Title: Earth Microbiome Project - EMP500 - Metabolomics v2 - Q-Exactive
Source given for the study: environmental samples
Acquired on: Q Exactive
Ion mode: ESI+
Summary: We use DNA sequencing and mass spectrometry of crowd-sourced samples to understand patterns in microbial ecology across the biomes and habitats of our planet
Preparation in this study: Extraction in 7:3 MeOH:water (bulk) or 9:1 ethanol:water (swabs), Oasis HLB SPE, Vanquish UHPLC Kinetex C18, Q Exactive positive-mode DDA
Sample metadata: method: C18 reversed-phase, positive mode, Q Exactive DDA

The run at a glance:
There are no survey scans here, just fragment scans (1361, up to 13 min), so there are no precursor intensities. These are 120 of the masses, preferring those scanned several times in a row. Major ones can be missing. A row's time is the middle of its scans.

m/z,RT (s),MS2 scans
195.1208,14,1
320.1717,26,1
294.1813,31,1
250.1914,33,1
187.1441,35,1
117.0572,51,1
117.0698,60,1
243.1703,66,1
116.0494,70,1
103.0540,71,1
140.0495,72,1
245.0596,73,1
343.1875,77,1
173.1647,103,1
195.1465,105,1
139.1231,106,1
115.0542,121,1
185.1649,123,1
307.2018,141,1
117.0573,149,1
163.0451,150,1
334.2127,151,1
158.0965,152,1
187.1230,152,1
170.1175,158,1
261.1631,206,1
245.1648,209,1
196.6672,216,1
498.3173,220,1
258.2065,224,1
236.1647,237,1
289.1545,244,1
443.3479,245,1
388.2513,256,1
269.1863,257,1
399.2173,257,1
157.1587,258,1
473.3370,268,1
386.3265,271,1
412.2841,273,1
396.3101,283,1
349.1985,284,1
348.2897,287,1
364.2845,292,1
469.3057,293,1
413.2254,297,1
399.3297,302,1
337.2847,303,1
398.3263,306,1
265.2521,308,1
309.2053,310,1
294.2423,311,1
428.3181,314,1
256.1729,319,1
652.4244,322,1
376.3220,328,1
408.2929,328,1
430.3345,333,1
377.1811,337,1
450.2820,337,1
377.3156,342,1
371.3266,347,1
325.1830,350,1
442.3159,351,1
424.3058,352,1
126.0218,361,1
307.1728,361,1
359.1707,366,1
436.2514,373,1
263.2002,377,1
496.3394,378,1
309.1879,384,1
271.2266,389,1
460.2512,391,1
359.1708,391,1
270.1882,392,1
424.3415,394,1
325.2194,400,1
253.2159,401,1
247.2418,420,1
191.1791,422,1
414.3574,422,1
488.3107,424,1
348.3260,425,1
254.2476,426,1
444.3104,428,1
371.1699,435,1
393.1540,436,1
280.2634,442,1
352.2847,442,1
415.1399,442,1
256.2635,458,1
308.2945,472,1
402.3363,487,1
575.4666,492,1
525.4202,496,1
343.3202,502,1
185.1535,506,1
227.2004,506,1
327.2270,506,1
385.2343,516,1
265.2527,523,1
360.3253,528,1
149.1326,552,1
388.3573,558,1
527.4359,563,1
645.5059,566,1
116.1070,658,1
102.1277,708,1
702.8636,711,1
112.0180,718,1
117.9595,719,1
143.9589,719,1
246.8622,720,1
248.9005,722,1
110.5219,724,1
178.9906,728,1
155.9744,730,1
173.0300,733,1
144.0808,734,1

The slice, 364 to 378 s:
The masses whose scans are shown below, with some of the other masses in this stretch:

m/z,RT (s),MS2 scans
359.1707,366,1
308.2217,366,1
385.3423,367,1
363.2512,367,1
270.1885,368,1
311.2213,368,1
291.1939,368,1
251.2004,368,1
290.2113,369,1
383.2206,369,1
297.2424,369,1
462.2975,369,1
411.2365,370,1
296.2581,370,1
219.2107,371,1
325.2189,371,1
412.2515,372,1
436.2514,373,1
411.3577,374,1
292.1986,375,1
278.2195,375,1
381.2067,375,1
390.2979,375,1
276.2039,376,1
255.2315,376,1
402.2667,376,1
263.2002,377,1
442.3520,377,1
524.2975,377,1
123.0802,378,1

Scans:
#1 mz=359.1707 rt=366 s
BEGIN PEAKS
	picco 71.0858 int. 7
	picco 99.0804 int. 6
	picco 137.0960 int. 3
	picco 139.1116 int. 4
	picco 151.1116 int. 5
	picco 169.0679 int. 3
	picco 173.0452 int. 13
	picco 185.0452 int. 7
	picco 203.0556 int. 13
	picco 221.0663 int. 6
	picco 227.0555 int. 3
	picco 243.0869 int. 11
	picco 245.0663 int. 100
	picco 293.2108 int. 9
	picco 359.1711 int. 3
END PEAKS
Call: Candidate ion formulas, none certain: C18H31O3S2+, score 0.58; C18H23N4O4+, score 0.13. Assuming C18H31O3S2+: assigned product ions: 293.2108 C18H29O3+, 245.0663 C11H17O2S2+, 243.0869 C12H19OS2+, 221.0663 C9H17O2S2+, 203.0556 C9H15OS2+, 185.0452 C9H13S2+, 173.0452 C8H13S2+, 151.1116 C10H15O+, 99.0804 C6H11O+, 71.0858 C5H11+. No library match.

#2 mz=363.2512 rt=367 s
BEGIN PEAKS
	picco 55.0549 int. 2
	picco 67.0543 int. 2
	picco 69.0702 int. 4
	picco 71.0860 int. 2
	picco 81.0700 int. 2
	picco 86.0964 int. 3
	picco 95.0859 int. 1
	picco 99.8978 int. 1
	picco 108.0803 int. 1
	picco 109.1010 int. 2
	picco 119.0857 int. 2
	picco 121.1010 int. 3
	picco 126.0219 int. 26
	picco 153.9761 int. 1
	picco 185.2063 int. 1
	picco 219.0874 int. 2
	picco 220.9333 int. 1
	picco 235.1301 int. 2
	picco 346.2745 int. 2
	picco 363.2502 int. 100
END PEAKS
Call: Best ion formula, uncertain: C20H36NaO4+. A better scan would help confirm this.

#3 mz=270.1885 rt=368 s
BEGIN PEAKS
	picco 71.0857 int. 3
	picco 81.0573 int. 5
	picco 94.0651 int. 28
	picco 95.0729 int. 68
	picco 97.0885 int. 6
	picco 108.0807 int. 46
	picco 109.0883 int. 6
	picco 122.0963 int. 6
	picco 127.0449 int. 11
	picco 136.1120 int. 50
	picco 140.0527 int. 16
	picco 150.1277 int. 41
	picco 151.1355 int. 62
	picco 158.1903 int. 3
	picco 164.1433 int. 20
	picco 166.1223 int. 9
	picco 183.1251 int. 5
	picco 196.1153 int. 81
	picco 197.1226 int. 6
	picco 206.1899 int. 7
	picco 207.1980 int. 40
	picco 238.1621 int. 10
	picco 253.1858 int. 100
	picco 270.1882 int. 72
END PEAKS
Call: Candidate ion formulas, none certain: C15H28NOS+, score 0.90. The first would be C15H27NOS as [M+H]+. Assuming C15H28NOS+: assigned ions: 238.1621 C14H24NS+, 206.1899 C14H24N+, 196.1153 C11H18NS+, 166.1223 C10H16NO+, 164.1433 C11H18N+, 150.1277 C10H16N+, 140.0527 C7H10NS+, 136.1120 C9H14N+, 122.0963 C8H12N+, 108.0807 C7H10N+, 94.0651 C6H8N+. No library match.

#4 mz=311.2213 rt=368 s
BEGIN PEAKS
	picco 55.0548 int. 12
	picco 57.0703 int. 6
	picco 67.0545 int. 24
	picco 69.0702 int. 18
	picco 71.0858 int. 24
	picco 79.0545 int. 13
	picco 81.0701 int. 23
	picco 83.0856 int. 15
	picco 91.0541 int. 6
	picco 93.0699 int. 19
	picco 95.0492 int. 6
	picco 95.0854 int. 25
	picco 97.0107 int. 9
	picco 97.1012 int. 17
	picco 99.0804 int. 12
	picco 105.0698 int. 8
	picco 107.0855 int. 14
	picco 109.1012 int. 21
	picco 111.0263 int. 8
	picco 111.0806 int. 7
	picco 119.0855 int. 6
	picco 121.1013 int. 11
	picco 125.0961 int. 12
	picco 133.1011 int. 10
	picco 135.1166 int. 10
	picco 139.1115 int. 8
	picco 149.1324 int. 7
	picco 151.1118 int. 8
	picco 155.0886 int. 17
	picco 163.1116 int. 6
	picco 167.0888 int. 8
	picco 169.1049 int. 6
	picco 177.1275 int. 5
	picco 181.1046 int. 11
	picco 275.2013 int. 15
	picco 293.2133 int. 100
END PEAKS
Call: The ion is C18H31O4+. Estimated probability 1.00.
Fragment ions:
- m/z 275.2013 C18H27O2+ (loss of 2 H2O)
- m/z 177.1275 C12H17O+
- m/z 163.1116 C11H15O+
- m/z 151.1118 C10H15O+
- m/z 149.1324 C11H17+
- m/z 139.1115 C9H15O+
- m/z 135.1166 C10H15+
- m/z 133.1011 C10H13+
- m/z 125.0961 C8H13O+
- m/z 121.1013 C9H13+
- m/z 119.0855 C9H11+
- m/z 111.0806 C7H11O+
- m/z 109.1012 C8H13+
- m/z 107.0855 C8H11+
- m/z 105.0698 C8H9+
- m/z 99.0804 C6H11O+
- m/z 97.1012 C7H13+
- m/z 95.0854 C7H11+
- m/z 95.0492 C6H7O+
- m/z 93.0699 C7H9+
- m/z 91.0541 C7H7+
- m/z 83.0856 C6H11+
- m/z 81.0701 C6H9+
- m/z 79.0545 C6H7+
- m/z 71.0858 C5H11+
- m/z 69.0702 C5H9+
- m/z 67.0545 C5H7+
- m/z 57.0703 C4H9+
- m/z 55.0548 C4H7+

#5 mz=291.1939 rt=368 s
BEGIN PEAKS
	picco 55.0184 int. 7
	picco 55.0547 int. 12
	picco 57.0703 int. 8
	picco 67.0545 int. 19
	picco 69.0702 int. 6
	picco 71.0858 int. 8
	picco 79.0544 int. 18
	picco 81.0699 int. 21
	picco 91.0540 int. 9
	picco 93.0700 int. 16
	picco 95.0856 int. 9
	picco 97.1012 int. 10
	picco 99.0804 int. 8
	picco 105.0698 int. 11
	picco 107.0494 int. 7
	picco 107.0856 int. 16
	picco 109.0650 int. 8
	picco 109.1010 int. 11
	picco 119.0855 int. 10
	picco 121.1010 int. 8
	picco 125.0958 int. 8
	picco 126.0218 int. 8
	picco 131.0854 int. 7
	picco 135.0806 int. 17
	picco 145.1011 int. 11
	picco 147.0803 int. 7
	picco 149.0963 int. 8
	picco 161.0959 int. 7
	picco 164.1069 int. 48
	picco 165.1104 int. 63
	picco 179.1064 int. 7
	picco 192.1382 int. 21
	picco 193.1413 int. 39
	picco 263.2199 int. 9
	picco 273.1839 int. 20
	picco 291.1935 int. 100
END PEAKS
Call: Mass differences fit H2O to 273.1839. By mass alone: 149.0963 C10H13O+, 145.1011 C11H13+, 135.0806 C9H11O+, 131.0854 C10H11+, 125.0958 C8H13O+, 121.1010 C9H13+, 119.0855 C9H11+, 109.1010 C8H13+, 109.0650 C7H9O+, 107.0856 C8H11+, 107.0494 C7H7O+, 105.0698 C8H9+, 99.0804 C6H11O+, 97.1012 C7H13+, 95.0856 C7H11+, 93.0700 C7H9+, 91.0540 C7H7+, 81.0699 C6H9+, 79.0544 C6H7+, 71.0858 C5H11+, 69.0702 C5H9+, 67.0545 C5H7+, 57.0703 C4H9+, 55.0547 C4H7+. No confident formula. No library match.

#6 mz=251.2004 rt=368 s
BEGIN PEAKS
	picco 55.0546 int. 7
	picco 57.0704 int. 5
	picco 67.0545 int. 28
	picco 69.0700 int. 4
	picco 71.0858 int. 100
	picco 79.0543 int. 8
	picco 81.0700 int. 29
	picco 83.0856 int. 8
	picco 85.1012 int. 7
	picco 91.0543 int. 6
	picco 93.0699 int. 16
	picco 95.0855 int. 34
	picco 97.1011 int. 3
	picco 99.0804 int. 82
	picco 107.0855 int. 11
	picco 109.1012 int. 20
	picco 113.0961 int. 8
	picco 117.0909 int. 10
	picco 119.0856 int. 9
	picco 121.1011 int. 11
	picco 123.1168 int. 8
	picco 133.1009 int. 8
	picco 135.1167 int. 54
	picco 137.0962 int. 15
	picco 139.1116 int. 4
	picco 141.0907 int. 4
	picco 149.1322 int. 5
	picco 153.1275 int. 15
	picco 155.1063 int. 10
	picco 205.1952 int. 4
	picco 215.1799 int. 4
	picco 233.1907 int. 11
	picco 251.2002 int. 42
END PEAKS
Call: The ion is C16H27O2+. Estimated probability 1.00.
Fragment ions:
- m/z 251.2002 precursor
- m/z 233.1907 C16H25O+ (loss of H2O)
- m/z 205.1952 C15H25+ (loss of CH2O2)
- m/z 155.1063 C9H15O2+ (loss of C7H12)
- m/z 153.1275 C10H17O+ (loss of C6H10O)
- m/z 149.1322 C11H17+
- m/z 137.0962 C9H13O+
- m/z 135.1167 C10H15+
- m/z 133.1009 C10H13+
- m/z 123.1168 C9H15+
- m/z 121.1011 C9H13+
- m/z 119.0856 C9H11+
- m/z 117.0909 C6H13O2+
- m/z 113.0961 C7H13O+
- m/z 109.1012 C8H13+
- m/z 107.0855 C8H11+
- m/z 99.0804 C6H11O+
- m/z 95.0855 C7H11+
- m/z 93.0699 C7H9+
- m/z 91.0543 C7H7+
- m/z 85.1012 C6H13+
- m/z 83.0856 C6H11+
- m/z 81.0700 C6H9+
- m/z 79.0543 C6H7+
- m/z 71.0858 C5H11+
- m/z 69.0700 C5H9+
- m/z 67.0545 C5H7+
- m/z 57.0704 C4H9+
- m/z 55.0546 C4H7+

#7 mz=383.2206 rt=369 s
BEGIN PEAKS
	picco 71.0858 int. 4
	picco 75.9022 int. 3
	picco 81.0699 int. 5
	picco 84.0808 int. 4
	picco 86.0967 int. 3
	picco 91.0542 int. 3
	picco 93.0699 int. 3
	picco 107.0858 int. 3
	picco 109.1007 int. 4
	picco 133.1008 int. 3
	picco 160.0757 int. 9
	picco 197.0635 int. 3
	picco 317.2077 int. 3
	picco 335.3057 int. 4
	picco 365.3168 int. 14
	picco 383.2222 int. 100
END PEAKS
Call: By mass alone: 133.1008 C10H13+, 109.1007 C8H13+, 107.0858 C8H11+, 93.0699 C7H9+, 91.0542 C7H7+, 86.0967 C5H12N+, 84.0808 C5H10N+, 81.0699 C6H9+, 71.0858 C5H11+. Often a marker: 91.0542 (benzyl or tropylium), 86.0967 (leucine or isoleucine immonium), 84.0808 (lysine or pipecolate immonium); isomers are possible. No confident formula. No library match.

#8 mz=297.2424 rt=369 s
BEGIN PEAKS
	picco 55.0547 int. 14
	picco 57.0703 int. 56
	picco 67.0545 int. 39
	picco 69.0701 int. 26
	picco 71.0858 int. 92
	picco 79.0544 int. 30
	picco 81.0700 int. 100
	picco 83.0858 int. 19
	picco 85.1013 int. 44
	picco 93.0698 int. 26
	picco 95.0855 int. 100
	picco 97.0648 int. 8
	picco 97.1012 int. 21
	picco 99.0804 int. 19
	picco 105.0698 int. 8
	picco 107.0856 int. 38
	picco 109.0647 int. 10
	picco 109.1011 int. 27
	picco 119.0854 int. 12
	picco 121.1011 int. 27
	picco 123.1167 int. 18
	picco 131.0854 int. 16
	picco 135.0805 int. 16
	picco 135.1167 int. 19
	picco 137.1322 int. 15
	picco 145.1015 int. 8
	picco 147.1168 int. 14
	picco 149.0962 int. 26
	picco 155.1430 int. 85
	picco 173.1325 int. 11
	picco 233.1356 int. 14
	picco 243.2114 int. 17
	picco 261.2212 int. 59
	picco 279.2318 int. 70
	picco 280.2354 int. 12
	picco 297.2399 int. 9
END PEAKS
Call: The ion is C18H33O3+. Estimated probability 1.00.
Fragment ions:
- m/z 297.2399 precursor
- m/z 279.2318 C18H31O2+ (loss of H2O)
- m/z 261.2212 C18H29O+ (loss of 2 H2O)
- m/z 243.2114 C18H27+ (loss of 3 H2O)
- m/z 155.1430 C10H19O+
- m/z 149.0962 C10H13O+
- m/z 147.1168 C11H15+
- m/z 145.1015 C11H13+
- m/z 137.1322 C10H17+
- m/z 135.1167 C10H15+
- m/z 135.0805 C9H11O+
- m/z 131.0854 C10H11+
- m/z 123.1167 C9H15+
- m/z 121.1011 C9H13+
- m/z 119.0854 C9H11+
- m/z 109.1011 C8H13+
- m/z 109.0647 C7H9O+
- m/z 107.0856 C8H11+
- m/z 105.0698 C8H9+
- m/z 99.0804 C6H11O+
- m/z 97.1012 C7H13+
- m/z 97.0648 C6H9O+
- m/z 95.0855 C7H11+
- m/z 93.0698 C7H9+
- m/z 85.1013 C6H13+
- m/z 83.0858 C6H11+
- m/z 81.0700 C6H9+
- m/z 79.0544 C6H7+
- m/z 71.0858 C5H11+
- m/z 69.0701 C5H9+
- m/z 67.0545 C5H7+
- m/z 57.0703 C4H9+
- m/z 55.0547 C4H7+

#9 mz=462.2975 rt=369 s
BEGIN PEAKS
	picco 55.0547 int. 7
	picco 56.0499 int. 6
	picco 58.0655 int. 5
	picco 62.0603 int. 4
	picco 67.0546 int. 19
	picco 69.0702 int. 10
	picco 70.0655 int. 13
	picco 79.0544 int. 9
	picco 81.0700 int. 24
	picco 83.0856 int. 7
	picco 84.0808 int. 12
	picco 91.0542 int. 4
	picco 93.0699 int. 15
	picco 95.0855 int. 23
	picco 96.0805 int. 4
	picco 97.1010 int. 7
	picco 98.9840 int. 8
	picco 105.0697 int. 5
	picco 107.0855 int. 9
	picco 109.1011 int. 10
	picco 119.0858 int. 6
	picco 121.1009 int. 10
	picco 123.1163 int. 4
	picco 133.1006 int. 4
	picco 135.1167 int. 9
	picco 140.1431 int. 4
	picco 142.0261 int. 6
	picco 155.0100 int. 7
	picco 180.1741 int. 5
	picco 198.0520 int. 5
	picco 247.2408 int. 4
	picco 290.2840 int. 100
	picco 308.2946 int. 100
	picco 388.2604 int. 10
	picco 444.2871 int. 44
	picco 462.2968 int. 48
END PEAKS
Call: Probably LPE O-18:3, C23H44NO6P, as [M+H]+. Estimated probability 0.85.
Fragment ions:
- m/z 462.2968 precursor
- m/z 444.2871 C23H43NO5P+ (loss of H2O)
- m/z 388.2604 C20H39NO4P+ (loss of C3H6O2)
- m/z 308.2946 C20H38NO+
- m/z 290.2840 C20H36N+
- m/z 198.0520 C5H13NO5P+
- m/z 180.1741 C12H22N+
- m/z 155.0100 C3H8O5P+
- m/z 142.0261 C2H9NO4P+
- m/z 135.1167 C10H15+
- m/z 133.1006 C10H13+
- m/z 121.1009 C9H13+
- m/z 119.0858 C9H11+
- m/z 109.1011 C8H13+
- m/z 107.0855 C8H11+
- m/z 105.0697 C8H9+
- m/z 98.9840 H4O4P+
- m/z 97.1010 C7H13+
- m/z 96.0805 C6H10N+
- m/z 95.0855 C7H11+
- m/z 93.0699 C7H9+
- m/z 84.0808 C5H10N+
- m/z 83.0856 C6H11+
- m/z 81.0700 C6H9+
- m/z 79.0544 C6H7+
- m/z 70.0655 C4H8N+
- m/z 69.0702 C5H9+
- m/z 67.0546 C5H7+
- m/z 58.0655 C3H8N+
- m/z 56.0499 C3H6N+
- m/z 55.0547 C4H7+

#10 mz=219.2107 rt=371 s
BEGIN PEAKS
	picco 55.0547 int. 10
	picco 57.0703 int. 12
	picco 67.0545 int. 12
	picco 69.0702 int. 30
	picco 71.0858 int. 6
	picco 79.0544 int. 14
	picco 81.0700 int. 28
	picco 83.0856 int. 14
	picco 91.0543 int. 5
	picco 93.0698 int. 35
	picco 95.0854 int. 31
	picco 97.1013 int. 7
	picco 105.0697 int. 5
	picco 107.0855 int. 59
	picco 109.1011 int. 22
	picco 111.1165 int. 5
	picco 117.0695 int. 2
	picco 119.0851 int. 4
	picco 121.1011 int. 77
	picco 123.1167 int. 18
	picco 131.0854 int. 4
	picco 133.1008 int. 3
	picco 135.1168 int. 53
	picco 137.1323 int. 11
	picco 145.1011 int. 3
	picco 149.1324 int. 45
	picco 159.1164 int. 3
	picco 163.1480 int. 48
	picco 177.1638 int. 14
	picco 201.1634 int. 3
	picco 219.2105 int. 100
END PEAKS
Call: The ion is C16H27+. Estimated probability 1.00.
Fragment ions:
- m/z 219.2105 precursor
- m/z 177.1638 C13H21+ (loss of C3H6)
- m/z 163.1480 C12H19+ (loss of C4H8)
- m/z 149.1324 C11H17+ (loss of C5H10)
- m/z 137.1323 C10H17+ (loss of C6H10)
- m/z 135.1168 C10H15+ (loss of C6H12)
- m/z 133.1008 C10H13+ (loss of C6H14)
- m/z 123.1167 C9H15+ (loss of C7H12)
- m/z 121.1011 C9H13+ (loss of C7H14)
- m/z 119.0851 C9H11+
- m/z 111.1165 C8H15+
- m/z 109.1011 C8H13+
- m/z 107.0855 C8H11+
- m/z 105.0697 C8H9+
- m/z 97.1013 C7H13+
- m/z 95.0854 C7H11+
- m/z 93.0698 C7H9+
- m/z 91.0543 C7H7+
- m/z 83.0856 C6H11+
- m/z 81.0700 C6H9+
- m/z 79.0544 C6H7+
- m/z 71.0858 C5H11+
- m/z 69.0702 C5H9+
- m/z 67.0545 C5H7+
- m/z 57.0703 C4H9+
- m/z 55.0547 C4H7+

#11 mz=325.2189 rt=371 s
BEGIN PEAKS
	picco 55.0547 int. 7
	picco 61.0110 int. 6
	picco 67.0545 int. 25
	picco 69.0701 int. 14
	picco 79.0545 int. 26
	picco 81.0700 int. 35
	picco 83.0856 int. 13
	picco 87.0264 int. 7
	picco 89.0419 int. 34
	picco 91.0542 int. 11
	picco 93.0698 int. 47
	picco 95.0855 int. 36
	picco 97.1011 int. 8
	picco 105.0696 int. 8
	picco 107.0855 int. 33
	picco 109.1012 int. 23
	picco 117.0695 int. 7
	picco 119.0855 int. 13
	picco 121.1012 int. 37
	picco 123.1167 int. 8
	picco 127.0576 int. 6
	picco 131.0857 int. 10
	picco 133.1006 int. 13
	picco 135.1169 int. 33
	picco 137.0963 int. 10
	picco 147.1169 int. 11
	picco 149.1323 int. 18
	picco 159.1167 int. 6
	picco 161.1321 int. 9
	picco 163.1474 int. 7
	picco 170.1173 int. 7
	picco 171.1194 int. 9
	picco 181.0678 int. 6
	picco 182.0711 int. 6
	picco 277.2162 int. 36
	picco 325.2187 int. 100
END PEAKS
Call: Mass differences fit CH4S to 277.2162. By mass alone: 170.1173 C9H16NO2+, 161.1321 C12H17+, 149.1323 C11H17+, 147.1169 C11H15+, 137.0963 C9H13O+, 135.1169 C10H15+, 133.1006 C10H13+, 123.1167 C9H15+, 121.1012 C9H13+, 119.0855 C9H11+, 117.0695 C9H9+, 109.1012 C8H13+, 107.0855 C8H11+, 105.0696 C8H9+, 97.1011 C7H13+, 95.0855 C7H11+, 93.0698 C7H9+, 91.0542 C7H7+, 83.0856 C6H11+, 81.0700 C6H9+, 79.0545 C6H7+, 69.0701 C5H9+, 67.0545 C5H7+, 55.0547 C4H7+. Often a marker: 91.0542 (benzyl or tropylium); isomers are possible. No confident formula. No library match.

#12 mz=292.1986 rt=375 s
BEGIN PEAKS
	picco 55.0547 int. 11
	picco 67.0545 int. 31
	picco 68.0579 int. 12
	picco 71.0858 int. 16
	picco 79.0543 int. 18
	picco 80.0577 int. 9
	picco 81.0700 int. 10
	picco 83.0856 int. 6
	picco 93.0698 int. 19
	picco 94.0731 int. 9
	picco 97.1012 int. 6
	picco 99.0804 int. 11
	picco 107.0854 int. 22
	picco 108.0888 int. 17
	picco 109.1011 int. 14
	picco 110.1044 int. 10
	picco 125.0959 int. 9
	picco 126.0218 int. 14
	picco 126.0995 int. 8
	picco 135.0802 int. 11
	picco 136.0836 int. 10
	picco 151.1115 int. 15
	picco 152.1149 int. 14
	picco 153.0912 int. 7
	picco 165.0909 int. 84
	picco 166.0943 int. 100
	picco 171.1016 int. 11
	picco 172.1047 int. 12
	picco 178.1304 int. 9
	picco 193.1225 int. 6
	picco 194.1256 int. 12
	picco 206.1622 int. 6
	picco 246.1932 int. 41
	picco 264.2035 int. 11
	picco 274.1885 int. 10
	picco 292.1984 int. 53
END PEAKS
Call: The ion is C18H27O3+. The selected precursor is its M+1 isotope peak. Estimated probability 0.94.

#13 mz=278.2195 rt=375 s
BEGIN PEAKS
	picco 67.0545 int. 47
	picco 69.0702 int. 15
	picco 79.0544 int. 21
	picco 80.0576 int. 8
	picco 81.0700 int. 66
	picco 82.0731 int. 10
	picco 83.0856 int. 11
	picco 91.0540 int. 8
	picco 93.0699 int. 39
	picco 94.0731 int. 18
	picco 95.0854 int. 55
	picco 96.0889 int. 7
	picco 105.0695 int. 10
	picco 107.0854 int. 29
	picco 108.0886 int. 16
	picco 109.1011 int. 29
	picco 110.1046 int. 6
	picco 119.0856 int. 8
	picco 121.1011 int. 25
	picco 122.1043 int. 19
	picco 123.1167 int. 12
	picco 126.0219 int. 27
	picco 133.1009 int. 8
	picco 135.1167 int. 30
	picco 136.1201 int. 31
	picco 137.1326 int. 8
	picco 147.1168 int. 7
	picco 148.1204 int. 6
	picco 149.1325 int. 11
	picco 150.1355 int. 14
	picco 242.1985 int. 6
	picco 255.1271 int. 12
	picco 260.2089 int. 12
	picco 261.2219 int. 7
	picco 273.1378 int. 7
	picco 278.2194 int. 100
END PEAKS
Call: The ion is C18H29O2+. The selected precursor is its M+1 isotope peak. Estimated probability 0.98.

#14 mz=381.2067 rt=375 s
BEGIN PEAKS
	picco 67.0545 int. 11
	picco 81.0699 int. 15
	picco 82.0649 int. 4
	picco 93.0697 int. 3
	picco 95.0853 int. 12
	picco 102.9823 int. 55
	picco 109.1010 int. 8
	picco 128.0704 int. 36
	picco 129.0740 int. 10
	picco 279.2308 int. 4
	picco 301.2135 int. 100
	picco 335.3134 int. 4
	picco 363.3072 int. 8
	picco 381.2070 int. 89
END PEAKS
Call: By mass alone: 128.0704 C6H10NO2+, 109.1010 C8H13+, 95.0853 C7H11+, 81.0699 C6H9+, 67.0545 C5H7+. No confident formula. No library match.

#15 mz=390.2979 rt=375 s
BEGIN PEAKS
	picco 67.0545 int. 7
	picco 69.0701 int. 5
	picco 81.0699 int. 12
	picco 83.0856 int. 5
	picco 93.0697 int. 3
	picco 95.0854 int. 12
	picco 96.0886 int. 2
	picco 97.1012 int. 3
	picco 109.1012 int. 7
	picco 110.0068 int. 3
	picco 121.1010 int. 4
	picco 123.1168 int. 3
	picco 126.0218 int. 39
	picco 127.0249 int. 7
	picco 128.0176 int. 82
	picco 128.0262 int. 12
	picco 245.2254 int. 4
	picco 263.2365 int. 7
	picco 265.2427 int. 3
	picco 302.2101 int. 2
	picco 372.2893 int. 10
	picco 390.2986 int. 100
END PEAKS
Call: Best ion formula, uncertain: C22H41NNaO3+. This ion alone may not settle the call.

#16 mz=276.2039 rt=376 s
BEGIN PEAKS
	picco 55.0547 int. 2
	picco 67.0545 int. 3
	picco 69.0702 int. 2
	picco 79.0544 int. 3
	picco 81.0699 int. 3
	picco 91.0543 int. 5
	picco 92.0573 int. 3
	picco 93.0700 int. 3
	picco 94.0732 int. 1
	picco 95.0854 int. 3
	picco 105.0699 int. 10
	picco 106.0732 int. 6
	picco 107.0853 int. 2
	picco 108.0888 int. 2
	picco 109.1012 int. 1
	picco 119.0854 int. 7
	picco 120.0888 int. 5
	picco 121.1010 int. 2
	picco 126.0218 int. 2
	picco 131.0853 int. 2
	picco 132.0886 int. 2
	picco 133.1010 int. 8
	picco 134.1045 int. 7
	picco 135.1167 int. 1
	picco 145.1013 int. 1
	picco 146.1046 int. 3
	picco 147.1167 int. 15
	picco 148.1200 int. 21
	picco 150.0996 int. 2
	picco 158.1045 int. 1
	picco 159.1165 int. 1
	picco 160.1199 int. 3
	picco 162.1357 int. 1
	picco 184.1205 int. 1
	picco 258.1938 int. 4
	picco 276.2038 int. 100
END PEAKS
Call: The ion is C18H27O2+. The selected precursor is its M+1 isotope peak. Estimated probability 0.98.

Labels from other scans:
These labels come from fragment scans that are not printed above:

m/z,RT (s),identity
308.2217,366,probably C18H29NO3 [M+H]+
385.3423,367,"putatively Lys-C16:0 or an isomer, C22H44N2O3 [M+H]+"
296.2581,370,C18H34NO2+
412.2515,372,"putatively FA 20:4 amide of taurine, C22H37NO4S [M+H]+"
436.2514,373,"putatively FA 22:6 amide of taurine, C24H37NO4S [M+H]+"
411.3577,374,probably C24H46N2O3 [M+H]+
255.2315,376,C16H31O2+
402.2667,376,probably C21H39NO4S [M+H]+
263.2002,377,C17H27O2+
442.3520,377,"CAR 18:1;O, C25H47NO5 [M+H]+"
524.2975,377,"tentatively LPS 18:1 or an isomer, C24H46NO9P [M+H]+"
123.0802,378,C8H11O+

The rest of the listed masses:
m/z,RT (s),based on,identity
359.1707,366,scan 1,unknown
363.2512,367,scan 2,tentatively C20H36NaO4+
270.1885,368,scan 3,unknown
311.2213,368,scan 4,C18H31O4+
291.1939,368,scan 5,unknown
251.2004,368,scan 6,C16H27O2+
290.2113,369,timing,probably [M+H-H2O]+ of the molecule that gives 308.2217 (C18H29NO3)
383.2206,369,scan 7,unknown
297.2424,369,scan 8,C18H33O3+
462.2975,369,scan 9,"likely LPE O-18:3, C23H44NO6P [M+H]+"
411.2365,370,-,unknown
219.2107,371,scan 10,C16H27+
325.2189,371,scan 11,unknown
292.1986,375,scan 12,perhaps an isotope peak of C18H27O3+
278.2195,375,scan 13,perhaps an isotope peak of C18H29O2+
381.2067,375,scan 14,unknown
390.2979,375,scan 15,tentatively C22H41NNaO3+
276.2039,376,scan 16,perhaps an isotope peak of C18H27O2+

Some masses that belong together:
- At 366 s, 2 masses probably come from one molecule, C18H29NO3: 308.2217 [M+H]+ and 290.2113 [M+H-H2O]+.